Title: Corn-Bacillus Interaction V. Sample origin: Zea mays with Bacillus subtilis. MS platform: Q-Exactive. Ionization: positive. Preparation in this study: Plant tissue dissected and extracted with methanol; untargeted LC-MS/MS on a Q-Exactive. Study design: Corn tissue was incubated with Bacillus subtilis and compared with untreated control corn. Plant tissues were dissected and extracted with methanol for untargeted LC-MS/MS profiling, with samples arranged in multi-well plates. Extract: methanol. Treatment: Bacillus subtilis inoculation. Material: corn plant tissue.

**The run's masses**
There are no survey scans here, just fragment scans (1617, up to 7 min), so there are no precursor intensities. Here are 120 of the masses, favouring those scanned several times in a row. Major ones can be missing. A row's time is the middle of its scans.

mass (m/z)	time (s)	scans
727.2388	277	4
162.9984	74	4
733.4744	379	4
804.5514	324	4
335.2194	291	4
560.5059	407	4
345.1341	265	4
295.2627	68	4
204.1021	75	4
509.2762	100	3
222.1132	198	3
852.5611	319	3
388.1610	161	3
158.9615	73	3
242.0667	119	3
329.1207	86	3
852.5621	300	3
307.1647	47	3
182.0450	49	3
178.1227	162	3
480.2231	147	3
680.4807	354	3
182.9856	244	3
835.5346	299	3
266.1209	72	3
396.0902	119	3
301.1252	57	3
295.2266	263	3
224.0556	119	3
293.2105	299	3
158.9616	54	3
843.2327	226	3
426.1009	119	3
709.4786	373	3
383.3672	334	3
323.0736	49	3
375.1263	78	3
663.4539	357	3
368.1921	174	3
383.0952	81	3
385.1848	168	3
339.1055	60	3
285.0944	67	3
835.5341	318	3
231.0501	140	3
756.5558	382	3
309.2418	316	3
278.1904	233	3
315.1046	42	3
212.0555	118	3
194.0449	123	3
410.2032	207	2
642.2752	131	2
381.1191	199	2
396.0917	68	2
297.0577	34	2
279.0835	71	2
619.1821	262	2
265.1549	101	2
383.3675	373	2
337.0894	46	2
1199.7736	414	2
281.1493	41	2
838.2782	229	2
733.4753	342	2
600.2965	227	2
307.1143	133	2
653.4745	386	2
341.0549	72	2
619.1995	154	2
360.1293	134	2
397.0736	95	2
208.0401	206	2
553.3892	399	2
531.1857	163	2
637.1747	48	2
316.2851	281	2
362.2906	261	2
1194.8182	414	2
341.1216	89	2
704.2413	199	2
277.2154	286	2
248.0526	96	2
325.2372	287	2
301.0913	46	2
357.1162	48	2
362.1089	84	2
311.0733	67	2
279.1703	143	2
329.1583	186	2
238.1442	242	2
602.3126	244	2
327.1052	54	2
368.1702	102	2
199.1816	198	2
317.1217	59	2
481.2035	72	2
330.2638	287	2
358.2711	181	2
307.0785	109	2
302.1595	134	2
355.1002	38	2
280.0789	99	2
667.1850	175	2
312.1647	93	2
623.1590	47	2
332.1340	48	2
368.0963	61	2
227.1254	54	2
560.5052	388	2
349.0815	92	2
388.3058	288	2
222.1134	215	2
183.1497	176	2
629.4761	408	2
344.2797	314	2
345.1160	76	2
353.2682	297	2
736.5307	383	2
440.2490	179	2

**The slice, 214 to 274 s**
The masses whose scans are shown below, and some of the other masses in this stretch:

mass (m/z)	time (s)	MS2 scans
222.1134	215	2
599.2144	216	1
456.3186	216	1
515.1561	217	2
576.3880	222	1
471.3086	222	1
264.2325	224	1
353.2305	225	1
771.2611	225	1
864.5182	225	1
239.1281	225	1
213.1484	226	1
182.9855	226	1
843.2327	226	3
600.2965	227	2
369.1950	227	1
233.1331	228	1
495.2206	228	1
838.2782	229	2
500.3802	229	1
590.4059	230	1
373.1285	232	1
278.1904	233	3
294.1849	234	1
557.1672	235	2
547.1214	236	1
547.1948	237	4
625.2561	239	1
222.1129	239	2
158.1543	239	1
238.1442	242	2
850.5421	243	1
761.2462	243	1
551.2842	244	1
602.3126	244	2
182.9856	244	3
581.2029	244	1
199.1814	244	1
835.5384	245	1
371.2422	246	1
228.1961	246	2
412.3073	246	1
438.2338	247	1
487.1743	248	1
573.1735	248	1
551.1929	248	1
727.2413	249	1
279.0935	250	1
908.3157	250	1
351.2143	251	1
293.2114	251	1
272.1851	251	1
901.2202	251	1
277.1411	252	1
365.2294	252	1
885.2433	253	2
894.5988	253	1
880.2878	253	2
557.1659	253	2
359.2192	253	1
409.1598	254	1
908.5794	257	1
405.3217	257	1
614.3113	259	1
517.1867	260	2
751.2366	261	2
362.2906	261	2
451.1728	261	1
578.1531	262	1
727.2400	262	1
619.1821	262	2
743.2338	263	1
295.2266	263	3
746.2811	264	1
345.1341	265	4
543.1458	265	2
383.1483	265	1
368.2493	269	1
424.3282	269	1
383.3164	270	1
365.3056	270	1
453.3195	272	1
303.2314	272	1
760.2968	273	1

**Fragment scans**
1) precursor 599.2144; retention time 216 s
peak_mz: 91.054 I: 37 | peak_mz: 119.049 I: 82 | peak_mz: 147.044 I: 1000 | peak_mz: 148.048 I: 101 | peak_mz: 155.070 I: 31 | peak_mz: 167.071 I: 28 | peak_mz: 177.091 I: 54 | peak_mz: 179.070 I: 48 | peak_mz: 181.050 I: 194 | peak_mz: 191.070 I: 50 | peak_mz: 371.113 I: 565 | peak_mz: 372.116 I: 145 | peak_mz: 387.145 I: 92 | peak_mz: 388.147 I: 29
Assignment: C31H35O12+; most likely C31H34O12 as [M+H]+. No structure assigned. Another ion of the same compound would help confirm this. (p = 0.91).
Annotated peaks: 119.049 C8H7O+; 147.044 C9H7O2+; 177.091 C11H13O2+; 179.070 C10H11O3+; 181.050 C9H9O4+; 191.070 C11H11O3+; 371.113 C20H19O7+; 387.145 C21H23O7+

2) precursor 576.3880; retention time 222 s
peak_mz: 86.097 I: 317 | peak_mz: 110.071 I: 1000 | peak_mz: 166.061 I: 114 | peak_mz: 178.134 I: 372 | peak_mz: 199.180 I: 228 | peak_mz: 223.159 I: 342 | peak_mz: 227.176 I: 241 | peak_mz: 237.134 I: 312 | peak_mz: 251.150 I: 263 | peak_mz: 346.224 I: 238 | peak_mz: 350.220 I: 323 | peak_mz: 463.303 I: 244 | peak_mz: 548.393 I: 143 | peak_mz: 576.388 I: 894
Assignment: Losses from the precursor: CO to 548.393. By mass alone: 110.071 C5H8N3+, 86.097 C5H12N+. Formula: undetermined. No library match.

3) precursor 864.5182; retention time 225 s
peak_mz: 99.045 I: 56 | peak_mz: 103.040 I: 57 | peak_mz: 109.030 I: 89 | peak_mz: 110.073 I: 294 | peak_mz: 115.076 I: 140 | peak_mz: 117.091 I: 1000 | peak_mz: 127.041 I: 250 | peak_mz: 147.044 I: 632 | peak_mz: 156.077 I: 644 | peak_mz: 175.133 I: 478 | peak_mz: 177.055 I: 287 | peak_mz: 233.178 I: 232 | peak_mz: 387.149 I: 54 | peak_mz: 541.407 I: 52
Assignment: By mass alone: 156.077 C6H10N3O2+, 117.091 C6H13O2+. Formula: undetermined. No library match.

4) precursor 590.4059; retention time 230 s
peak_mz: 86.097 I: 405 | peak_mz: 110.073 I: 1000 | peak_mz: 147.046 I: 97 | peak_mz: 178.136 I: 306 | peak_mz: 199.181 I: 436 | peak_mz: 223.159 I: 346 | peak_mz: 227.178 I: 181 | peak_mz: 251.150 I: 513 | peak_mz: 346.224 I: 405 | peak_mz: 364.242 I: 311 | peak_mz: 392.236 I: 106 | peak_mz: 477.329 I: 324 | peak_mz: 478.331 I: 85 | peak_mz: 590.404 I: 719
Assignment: C30H52N7O5+; most likely C30H51N7O5 as [M+H]+. No structure assigned. (p = 0.82).
Annotated peaks: 178.136 C12H18O+•; 199.181 C11H23N2O+; 251.150 C12H19N4O2+; 346.224 C18H28N5O2+; 477.329 C25H43N5O4+•; 590.404 C30H52N7O5+ (precursor)

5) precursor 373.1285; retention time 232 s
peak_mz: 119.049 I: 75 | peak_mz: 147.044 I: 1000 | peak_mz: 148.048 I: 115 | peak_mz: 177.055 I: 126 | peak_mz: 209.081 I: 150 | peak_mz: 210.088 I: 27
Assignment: C20H21O7+; most likely C20H20O7 as [M+H]+. No structure assigned. (p = 0.90).
Annotated peaks: 119.049 C8H7O+; 147.044 C9H7O2+; 177.055 C10H9O3+; 209.081 C11H13O4+

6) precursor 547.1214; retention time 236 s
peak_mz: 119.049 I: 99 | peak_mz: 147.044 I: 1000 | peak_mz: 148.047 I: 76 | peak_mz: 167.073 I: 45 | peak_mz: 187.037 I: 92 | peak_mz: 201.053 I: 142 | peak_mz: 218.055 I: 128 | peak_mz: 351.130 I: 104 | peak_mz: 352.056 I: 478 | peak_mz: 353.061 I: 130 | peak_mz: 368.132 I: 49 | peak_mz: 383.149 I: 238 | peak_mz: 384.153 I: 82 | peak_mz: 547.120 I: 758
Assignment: C27H24NaO11+; most likely C27H24O11 as [M+Na]+. No structure assigned. (p = 0.94).
Annotated peaks: 119.049 C8H7O+; 147.044 C9H7O2+; 187.037 C9H8NaO3+; 201.053 C10H10NaO3+; 218.055 C10H11NaO4+•; 352.056 C17H13NaO7+•; 547.120 C27H24NaO11+ (precursor)

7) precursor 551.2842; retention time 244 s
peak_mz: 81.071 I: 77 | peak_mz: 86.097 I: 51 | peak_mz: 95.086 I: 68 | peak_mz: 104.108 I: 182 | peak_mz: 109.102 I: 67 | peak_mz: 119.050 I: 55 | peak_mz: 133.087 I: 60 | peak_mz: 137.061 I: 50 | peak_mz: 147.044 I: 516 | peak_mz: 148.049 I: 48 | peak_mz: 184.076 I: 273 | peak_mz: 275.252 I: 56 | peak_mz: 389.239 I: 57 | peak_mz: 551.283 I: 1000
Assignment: By mass alone: 95.086 C7H11+, 86.097 C5H12N+. Formula: undetermined. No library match.

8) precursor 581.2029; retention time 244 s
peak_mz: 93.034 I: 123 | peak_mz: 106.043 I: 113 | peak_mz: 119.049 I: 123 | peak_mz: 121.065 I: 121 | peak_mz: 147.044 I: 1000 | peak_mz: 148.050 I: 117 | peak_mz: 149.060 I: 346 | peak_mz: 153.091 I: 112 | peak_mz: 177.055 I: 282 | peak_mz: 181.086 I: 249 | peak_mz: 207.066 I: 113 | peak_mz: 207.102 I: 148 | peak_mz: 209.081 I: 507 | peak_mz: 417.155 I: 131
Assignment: Best ion formula, uncertain: C31H33O11+. (p = 0.51).
Annotated peaks: 93.034 C6H5O+; 119.049 C8H7O+; 121.065 C8H9O+; 147.044 C9H7O2+; 149.060 C9H9O2+; 153.091 C9H13O2+; 177.055 C10H9O3+; 181.086 C10H13O3+; 207.066 C11H11O4+; 207.102 C12H15O3+; 209.081 C11H13O4+; 417.155 C22H25O8+

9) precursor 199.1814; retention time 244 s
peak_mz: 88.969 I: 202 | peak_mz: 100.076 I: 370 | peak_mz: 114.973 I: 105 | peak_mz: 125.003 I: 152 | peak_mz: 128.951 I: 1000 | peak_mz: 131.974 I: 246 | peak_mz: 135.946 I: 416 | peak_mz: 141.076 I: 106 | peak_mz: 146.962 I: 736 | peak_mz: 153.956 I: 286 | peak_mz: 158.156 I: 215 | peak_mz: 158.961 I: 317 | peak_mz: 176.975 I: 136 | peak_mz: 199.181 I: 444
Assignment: Best ion formula, uncertain: C11H23N2O+. Another ion of the same compound would help confirm this. Much of the strong signal is not assigned to this ion.

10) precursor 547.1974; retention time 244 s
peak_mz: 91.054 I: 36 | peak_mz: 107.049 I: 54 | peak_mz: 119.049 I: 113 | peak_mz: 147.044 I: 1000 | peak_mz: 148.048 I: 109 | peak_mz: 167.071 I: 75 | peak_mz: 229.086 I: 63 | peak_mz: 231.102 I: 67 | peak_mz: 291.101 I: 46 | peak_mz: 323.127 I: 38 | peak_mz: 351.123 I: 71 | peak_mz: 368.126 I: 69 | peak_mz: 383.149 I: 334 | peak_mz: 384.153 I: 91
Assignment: C31H31O9+; most likely C31H30O9 as [M+H]+. No structure assigned. (p = 0.75).
Annotated peaks: 107.049 C7H7O+; 119.049 C8H7O+; 147.044 C9H7O2+; 167.071 C9H11O3+; 229.086 C14H13O3+; 231.102 C14H15O3+; 291.101 C19H15O3+; 351.123 C21H19O5+; 383.149 C22H23O6+

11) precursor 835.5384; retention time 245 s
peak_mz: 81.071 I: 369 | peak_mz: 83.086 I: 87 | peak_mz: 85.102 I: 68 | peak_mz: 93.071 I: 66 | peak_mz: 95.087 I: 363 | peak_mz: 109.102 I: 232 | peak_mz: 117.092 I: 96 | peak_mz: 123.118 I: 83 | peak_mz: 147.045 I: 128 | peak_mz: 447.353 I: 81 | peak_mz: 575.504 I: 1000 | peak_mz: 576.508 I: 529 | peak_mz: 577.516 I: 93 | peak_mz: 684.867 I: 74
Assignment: C43H80O13P+; most likely C43H79O13P as [M+H]+. No structure assigned. (p = 0.79). Class: Glycerophospholipids. A better scan would help confirm this.
Annotated peaks: 81.071 C6H9+; 83.086 C6H11+; 85.102 C6H13+; 93.071 C7H9+; 95.087 C7H11+; 575.504 C37H67O4+

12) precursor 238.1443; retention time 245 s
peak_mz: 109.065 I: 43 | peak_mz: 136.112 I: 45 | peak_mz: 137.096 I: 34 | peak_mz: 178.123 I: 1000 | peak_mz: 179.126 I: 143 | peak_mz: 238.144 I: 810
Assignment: C13H20NO3+; most likely C13H19NO3 as [M+H]+. No structure assigned. (p = 0.77).
Annotated peaks: 109.065 C7H9O+; 136.112 C9H14N+; 178.123 C11H16NO+; 238.144 C13H20NO3+ (precursor)

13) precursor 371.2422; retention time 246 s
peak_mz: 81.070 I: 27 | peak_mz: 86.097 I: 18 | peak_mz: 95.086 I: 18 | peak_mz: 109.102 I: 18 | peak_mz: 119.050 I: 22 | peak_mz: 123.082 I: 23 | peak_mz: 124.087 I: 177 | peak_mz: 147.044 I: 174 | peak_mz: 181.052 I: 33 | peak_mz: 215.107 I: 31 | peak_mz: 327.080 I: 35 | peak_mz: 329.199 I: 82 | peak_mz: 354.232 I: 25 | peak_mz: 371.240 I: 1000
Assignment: By mass alone: 124.087 C6H10N3+, 95.086 C7H11+, 86.097 C5H12N+, 81.070 C6H9+. Formula: undetermined. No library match.

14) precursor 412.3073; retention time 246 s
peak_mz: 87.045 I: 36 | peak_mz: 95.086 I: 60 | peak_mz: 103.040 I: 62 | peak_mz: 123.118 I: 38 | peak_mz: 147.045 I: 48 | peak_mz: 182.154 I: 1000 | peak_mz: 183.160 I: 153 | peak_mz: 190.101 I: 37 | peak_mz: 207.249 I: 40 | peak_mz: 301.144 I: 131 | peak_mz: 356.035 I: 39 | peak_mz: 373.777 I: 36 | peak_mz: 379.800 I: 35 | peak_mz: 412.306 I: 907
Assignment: By mass alone: 103.040 C4H7O3+, 95.086 C7H11+. Tentative formulas, best first: C23H42NO5+ 0.25. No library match.

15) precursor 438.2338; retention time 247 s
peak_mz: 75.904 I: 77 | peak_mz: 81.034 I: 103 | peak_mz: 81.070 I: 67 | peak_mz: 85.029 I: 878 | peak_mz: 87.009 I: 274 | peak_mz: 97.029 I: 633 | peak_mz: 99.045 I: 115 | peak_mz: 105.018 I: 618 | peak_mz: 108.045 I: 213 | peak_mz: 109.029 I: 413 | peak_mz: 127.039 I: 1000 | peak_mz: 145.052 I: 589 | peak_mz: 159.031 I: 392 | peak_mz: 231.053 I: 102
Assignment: Best ion formula, uncertain: C19H36NO10+. (p = 0.75).
Annotated peaks: 81.034 C5H5O+; 81.070 C6H9+; 85.029 C4H5O2+; 87.009 C3H3O3+; 97.029 C5H5O2+; 99.045 C5H7O2+; 105.018 C3H5O4+; 127.039 C6H7O3+; 159.031 C9H5NO2+•; 231.053 C12H9NO4+•

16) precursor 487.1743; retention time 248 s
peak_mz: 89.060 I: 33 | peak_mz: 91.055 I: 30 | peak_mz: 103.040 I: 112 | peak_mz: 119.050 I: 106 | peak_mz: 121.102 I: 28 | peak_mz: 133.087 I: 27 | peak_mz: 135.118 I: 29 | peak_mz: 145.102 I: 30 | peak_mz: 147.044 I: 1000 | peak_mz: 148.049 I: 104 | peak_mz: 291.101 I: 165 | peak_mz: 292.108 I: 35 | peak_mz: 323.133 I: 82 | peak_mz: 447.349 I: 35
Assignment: C29H27O7+; most likely C29H26O7 as [M+H]+. No structure assigned. (p = 0.78).
Annotated peaks: 103.040 C4H7O3+; 147.044 C9H7O2+; 291.101 C19H15O3+

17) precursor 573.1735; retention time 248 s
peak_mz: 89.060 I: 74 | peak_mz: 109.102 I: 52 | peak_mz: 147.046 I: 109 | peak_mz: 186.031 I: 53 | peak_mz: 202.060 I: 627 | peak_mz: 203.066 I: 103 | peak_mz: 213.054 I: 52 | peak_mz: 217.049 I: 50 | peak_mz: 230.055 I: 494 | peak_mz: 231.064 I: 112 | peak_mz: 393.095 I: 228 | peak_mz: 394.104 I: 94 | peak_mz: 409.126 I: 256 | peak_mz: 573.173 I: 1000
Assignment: C30H30NaO10+; most likely C30H30O10 as [M+Na]+. No structure assigned. (p = 0.71).
Annotated peaks: 89.060 C4H9O2+; 109.102 C8H13+; 202.060 C10H11NaO3+•; 213.054 C13H9O3+; 217.049 C12H9O4+; 230.055 C11H11NaO4+•; 231.064 C11H12NaO4+; 393.095 C20H18NaO7+; 573.173 C30H30NaO10+ (precursor)

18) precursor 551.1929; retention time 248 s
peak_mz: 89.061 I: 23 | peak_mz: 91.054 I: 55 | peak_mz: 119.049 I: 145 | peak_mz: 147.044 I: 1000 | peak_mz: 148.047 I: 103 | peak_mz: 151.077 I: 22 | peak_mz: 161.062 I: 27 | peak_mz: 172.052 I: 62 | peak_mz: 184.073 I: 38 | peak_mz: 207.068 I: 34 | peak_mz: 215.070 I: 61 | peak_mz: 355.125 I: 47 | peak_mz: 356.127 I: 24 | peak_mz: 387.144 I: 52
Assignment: Appears at about the same time as scan 17, and the two masses fit one molecule, C30H30O10, as [M+Na]+ there and [M+H]+ here. That would make the ion C30H31O10+.
Annotated peaks: 91.054 C7H7+; 119.049 C8H7O+; 147.044 C9H7O2+; 215.070 C13H11O3+; 387.144 C21H23O7+

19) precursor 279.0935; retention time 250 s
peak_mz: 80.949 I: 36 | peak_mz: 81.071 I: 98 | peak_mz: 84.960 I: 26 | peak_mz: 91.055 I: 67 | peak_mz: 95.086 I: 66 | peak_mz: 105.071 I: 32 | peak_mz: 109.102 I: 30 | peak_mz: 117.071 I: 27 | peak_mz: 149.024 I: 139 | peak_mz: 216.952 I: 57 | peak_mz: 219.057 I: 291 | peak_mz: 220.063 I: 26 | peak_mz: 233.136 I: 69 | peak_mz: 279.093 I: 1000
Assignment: Composition C18H16OP+; not identified further. A better scan would help confirm this.

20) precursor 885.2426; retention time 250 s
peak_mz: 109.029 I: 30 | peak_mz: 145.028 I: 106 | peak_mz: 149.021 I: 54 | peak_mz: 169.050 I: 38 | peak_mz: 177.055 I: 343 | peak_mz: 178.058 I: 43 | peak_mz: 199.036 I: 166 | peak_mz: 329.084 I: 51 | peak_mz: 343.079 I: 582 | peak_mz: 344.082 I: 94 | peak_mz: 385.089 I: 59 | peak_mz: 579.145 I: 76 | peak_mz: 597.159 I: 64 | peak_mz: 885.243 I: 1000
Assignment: [M+Na]+ of C40H46O21; a weak lead is COc1cc(C=CC(=O)OCC2OC(COC(C)=O)(OC3OC(COC(C)=O)C(O)C(OC(C)=O)C3OC(C)=O)C(OC(=O)C=Cc3ccc(O)c(OC)c3)C2O)ccc1O or something close to it. (p = 0.53). Class: Carboxylic acids and derivatives.
Annotated peaks: 109.029 C6H5O2+; 145.028 C9H5O2+; 149.021 C6H6NaO3+; 169.050 C8H9O4+; 177.055 C10H9O3+; 199.036 C10H8NaO3+; 329.084 C12H18NaO9+; 343.079 C16H16NaO7+; 385.089 C18H18NaO8+; 579.145 C28H28NaO12+; 885.243 C40H46NaO21+ (precursor)

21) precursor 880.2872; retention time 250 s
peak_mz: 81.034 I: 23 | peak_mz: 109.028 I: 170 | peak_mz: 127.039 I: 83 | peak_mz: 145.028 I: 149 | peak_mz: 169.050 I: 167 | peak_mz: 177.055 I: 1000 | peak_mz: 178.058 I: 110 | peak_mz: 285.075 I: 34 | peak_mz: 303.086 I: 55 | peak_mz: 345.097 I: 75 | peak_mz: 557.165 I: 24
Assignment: Comes out with scan 20, and together they fit one molecule, C40H46O21, as [M+Na]+ there and [M+NH4]+ here. [M+NH4]+ of C40H46O21; a weak lead is COc1cc(C=CC(=O)OCC2OC(COC(C)=O)(OC3OC(COC(C)=O)C(O)C(OC(C)=O)C3OC(C)=O)C(OC(=O)C=Cc3ccc(O)c(OC)c3)C2O)ccc1O or something close to it. (p = 0.53). Class: Carboxylic acids and derivatives.
Annotated peaks: 109.028 C6H5O2+; 127.039 C6H7O3+; 145.028 C9H5O2+; 169.050 C8H9O4+; 177.055 C10H9O3+; 303.086 C16H15O6+; 345.097 C18H17O7+

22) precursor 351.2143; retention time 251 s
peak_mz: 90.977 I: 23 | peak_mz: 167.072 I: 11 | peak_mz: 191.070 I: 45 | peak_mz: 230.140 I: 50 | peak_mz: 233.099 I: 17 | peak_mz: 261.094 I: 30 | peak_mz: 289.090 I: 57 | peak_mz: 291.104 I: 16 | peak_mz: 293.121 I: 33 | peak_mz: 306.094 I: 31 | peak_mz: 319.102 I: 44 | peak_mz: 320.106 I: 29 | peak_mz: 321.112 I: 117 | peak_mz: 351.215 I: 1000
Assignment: Best ion formula, uncertain: C18H32NaO5+. The call may need more than this one scan.

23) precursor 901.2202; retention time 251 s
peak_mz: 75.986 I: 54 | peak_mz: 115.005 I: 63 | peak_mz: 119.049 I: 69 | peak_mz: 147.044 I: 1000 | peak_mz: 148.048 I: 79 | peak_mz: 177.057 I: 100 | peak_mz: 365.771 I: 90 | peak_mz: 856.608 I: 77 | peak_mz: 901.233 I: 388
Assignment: Elutes with scan 20, and the two masses fit one molecule, C40H46O21, as [M+Na]+ there and [M+K]+ here. [M+K]+ of C40H46O21; a weak lead is COc1cc(C=CC(=O)OCC2OC(COC(C)=O)(OC3OC(COC(C)=O)C(O)C(OC(C)=O)C3OC(C)=O)C(OC(=O)C=Cc3ccc(O)c(OC)c3)C2O)ccc1O or something close to it. (p = 0.51). Class: Carboxylic acids and derivatives. Another ion of the same compound would help confirm this.
Annotated peaks: 119.049 C8H7O+; 147.044 C9H7O2+

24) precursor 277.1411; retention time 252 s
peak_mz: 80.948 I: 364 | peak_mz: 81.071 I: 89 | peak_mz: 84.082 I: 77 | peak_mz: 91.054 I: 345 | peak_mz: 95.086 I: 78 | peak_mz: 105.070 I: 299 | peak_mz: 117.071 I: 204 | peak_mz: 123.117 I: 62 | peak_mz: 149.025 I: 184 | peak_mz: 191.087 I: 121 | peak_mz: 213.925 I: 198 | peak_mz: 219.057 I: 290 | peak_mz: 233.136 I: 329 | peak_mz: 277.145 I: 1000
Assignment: By mass alone: 123.117 C9H15+, 105.070 C8H9+, 95.086 C7H11+, 91.054 C7H7+, 84.082 C5H10N+, 81.071 C6H9+. Formula: undetermined. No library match.

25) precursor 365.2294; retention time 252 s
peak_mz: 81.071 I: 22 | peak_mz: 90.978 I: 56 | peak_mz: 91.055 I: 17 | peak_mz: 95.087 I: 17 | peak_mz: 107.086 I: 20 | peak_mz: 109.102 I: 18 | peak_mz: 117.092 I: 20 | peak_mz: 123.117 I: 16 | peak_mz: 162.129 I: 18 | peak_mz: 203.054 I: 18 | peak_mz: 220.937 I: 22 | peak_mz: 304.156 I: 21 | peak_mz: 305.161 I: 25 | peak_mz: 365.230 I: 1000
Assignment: By mass alone: 123.117 C9H15+, 107.086 C8H11+, 91.055 C7H7+. Formula: undetermined. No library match.

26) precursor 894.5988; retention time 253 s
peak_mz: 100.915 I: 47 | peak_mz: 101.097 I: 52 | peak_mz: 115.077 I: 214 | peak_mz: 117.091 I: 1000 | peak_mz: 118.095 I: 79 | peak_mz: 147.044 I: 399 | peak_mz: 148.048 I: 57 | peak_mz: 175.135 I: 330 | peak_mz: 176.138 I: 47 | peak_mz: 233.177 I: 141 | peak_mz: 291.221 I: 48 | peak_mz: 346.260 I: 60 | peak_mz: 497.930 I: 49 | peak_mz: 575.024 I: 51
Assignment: By mass alone: 117.091 C6H13O2+, 101.097 C6H13O+. Formula: undetermined. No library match.

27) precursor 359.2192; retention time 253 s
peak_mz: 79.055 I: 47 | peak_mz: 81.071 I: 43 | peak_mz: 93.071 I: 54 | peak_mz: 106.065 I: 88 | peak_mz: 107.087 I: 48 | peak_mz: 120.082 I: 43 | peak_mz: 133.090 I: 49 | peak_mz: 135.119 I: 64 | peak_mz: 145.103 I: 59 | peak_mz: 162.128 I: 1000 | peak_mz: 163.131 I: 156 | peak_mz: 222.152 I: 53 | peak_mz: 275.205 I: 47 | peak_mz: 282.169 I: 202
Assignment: Composition C20H32NaO4+; not identified further. Another ion of the same compound would help confirm this. Much of the strong signal is not assigned to this ion.

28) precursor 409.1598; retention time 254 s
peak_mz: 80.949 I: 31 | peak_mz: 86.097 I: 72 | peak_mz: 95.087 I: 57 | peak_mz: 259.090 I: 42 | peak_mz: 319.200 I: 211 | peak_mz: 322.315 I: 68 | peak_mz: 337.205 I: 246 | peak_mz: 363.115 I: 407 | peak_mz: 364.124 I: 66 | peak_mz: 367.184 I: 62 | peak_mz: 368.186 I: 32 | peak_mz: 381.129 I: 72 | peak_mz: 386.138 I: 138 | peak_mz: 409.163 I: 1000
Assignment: Losses from the precursor: C2H4 to 381.129. By mass alone: 86.097 C5H12N+. Formula: undetermined. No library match.

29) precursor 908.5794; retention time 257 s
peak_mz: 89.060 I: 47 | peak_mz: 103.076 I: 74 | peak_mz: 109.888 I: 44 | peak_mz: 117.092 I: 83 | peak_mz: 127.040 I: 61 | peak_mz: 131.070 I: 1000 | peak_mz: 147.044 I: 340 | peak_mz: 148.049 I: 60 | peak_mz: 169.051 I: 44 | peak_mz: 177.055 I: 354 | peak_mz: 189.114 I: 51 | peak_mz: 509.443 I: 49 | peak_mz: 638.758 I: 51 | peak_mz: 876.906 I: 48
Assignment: By mass alone: 131.070 C6H11O3+, 117.092 C6H13O2+, 103.076 C5H11O2+. Formula: undetermined. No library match.

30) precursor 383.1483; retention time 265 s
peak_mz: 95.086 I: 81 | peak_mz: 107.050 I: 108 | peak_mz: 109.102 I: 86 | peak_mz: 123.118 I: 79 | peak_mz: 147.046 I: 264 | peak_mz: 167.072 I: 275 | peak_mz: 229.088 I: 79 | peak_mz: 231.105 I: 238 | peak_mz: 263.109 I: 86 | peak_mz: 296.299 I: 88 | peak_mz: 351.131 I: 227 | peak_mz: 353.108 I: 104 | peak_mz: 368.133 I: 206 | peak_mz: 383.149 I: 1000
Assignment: By mass alone: 123.118 C9H15+, 107.050 C7H7O+, 95.086 C7H11+. Formula: undetermined. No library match.

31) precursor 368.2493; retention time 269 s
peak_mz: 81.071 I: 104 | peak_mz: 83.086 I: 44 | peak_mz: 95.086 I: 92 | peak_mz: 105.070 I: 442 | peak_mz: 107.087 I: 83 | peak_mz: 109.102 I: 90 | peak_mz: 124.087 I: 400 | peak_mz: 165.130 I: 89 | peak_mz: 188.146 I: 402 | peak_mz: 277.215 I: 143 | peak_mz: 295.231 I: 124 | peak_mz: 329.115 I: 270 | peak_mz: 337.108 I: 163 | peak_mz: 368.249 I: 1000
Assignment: By mass alone: 124.087 C6H10N3+, 105.070 C8H9+, 83.086 C6H11+. Formula: undetermined. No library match.

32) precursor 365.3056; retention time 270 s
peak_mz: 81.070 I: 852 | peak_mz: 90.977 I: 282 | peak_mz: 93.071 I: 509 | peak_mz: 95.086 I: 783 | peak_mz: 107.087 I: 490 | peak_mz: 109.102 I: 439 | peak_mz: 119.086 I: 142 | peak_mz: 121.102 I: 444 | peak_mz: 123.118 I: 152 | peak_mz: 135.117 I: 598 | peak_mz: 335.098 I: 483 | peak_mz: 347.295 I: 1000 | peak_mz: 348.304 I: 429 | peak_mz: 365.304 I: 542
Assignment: Composition C23H41O3+; not identified further. (p = 1.00).
Annotated peaks: 81.070 C6H9+; 93.071 C7H9+; 95.086 C7H11+; 119.086 C9H11+; 123.118 C9H15+; 135.117 C10H15+; 347.295 C23H39O2+; 365.304 C23H41O3+ (precursor)

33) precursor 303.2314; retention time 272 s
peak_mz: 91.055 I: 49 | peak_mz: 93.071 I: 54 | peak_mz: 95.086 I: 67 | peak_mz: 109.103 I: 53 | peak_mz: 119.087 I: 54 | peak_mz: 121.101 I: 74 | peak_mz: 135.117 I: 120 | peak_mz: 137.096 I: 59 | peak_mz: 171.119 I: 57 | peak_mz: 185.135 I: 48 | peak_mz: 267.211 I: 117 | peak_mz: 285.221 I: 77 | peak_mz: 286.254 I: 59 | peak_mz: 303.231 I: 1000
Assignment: Composition C20H31O2+; not identified further. (p = 0.99).
Annotated peaks: 91.055 C7H7+; 93.071 C7H9+; 95.086 C7H11+; 121.101 C9H13+; 135.117 C10H15+; 137.096 C9H13O+; 267.211 C20H27+; 285.221 C20H29O+; 303.231 C20H31O2+ (precursor)

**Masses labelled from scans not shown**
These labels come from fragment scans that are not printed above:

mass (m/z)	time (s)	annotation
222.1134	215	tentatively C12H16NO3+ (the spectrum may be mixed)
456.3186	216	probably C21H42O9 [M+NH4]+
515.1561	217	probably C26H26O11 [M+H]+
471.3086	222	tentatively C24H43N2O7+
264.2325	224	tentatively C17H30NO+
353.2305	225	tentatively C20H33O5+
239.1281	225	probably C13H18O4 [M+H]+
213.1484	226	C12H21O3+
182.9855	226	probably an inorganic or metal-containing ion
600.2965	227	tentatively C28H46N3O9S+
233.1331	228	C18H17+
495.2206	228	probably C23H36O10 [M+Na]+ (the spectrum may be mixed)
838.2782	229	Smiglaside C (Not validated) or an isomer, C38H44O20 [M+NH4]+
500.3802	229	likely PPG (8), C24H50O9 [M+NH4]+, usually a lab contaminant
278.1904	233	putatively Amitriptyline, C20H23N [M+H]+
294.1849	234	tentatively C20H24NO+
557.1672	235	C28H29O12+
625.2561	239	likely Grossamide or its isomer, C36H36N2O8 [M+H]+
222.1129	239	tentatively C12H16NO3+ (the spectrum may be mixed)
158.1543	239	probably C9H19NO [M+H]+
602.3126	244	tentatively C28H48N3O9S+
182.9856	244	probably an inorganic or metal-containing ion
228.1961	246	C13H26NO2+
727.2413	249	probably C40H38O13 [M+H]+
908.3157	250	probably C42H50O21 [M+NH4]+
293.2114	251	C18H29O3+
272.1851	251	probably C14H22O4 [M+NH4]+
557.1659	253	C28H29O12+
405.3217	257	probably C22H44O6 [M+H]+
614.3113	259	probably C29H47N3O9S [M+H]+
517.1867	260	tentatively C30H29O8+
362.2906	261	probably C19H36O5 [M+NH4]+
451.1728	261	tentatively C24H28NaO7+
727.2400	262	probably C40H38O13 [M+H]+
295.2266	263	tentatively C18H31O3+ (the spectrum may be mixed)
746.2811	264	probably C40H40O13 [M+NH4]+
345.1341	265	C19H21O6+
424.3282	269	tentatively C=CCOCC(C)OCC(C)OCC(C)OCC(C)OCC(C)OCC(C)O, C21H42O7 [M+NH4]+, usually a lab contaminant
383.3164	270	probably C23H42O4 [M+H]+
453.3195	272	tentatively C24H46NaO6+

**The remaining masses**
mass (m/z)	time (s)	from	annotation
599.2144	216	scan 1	probably C31H34O12 [M+H]+
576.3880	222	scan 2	unknown
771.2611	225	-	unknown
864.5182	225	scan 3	unknown
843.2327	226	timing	probably [M+Na]+ of the molecule that gives 838.2782 (Smiglaside C (Not validated) or an isomer)
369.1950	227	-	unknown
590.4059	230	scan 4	probably C30H51N7O5 [M+H]+
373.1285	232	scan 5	probably C20H20O7 [M+H]+
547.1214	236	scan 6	probably C27H24O11 [M+Na]+
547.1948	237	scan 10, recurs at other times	probably C31H30O9 [M+H]+ (perhaps background, or a peak's tail)
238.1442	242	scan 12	probably C13H19NO3 [M+H]+
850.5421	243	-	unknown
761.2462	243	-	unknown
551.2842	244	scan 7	unknown
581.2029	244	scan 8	tentatively C31H33O11+
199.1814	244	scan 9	tentatively C11H23N2O+ (the spectrum may be mixed)
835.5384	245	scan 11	probably C43H79O13P [M+H]+
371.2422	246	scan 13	unknown
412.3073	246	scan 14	unknown
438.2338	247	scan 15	tentatively C19H36NO10+
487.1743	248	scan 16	probably C29H26O7 [M+H]+
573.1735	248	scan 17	probably C30H30O10 [M+Na]+
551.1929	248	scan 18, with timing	probably [M+H]+ of the molecule that gives 573.1735 (C30H30O10)
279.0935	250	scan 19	probably C18H16OP+
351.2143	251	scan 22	tentatively C18H32NaO5+
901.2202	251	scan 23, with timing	probably [M+K]+ of the molecule that gives 880.2878 (C40H46O21)
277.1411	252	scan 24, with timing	probably [M+Na]+ of the molecule that gives 272.1851 (C14H22O4)
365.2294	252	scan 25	unknown
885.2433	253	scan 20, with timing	probably [M+Na]+ of the molecule that gives 880.2878 (C40H46O21)
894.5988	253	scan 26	unknown
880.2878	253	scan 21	tentatively COc1cc(C=CC(=O)OCC2OC(COC(C)=O)(OC3OC(COC(C)=O)C(O)C(OC(C)=O)C3OC(C)=O)C(OC(=O)C=Cc3ccc(O)c(OC)c3)C2O)ccc1O or an isomer, C40H46O21 [M+NH4]+
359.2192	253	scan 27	probably C20H32NaO4+ (the spectrum may be mixed)
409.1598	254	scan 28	unknown
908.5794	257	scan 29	unknown
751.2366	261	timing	probably [M+Na]+ of the molecule that gives 746.2811 (C40H40O13)
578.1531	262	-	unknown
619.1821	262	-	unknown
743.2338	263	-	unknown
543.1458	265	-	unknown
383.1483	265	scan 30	unknown
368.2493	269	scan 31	unknown
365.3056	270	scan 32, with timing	probably [M+H-H2O]+ of the molecule that gives 383.3164 (C23H42O4)
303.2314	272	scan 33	C20H31O2+
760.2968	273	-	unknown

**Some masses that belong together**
- At 229 s, 2 masses probably come from one molecule, Smiglaside C (Not validated) or an isomer (C38H44O20): 838.2782 [M+NH4]+ and 843.2327 [M+Na]+.
- At 248 s, 2 masses probably come from one molecule, C30H30O10: 573.1735 [M+Na]+ and 551.1929 [M+H]+.
- At 251 s, 2 masses probably come from one molecule, C14H22O4: 272.1851 [M+NH4]+ and 277.1411 [M+Na]+.
- At 253 s, 3 masses probably come from one molecule, tentatively COc1cc(C=CC(=O)OCC2OC(COC(C)=O)(OC3OC(COC(C)=O)C(O)C(OC(C)=O)C3OC(C)=O)C(OC(=O)C=Cc3ccc(O)c(OC)c3)C2O)ccc1O or an isomer (C40H46O21): 880.2878 [M+NH4]+, 885.2433 [M+Na]+ and 901.2202 [M+K]+.
- At 264 s, 2 masses probably come from one molecule, C40H40O13: 746.2811 [M+NH4]+ and 751.2366 [M+Na]+.
- At 270 s, 2 masses probably come from one molecule, C23H42O4: 383.3164 [M+H]+ and 365.3056 [M+H-H2O]+.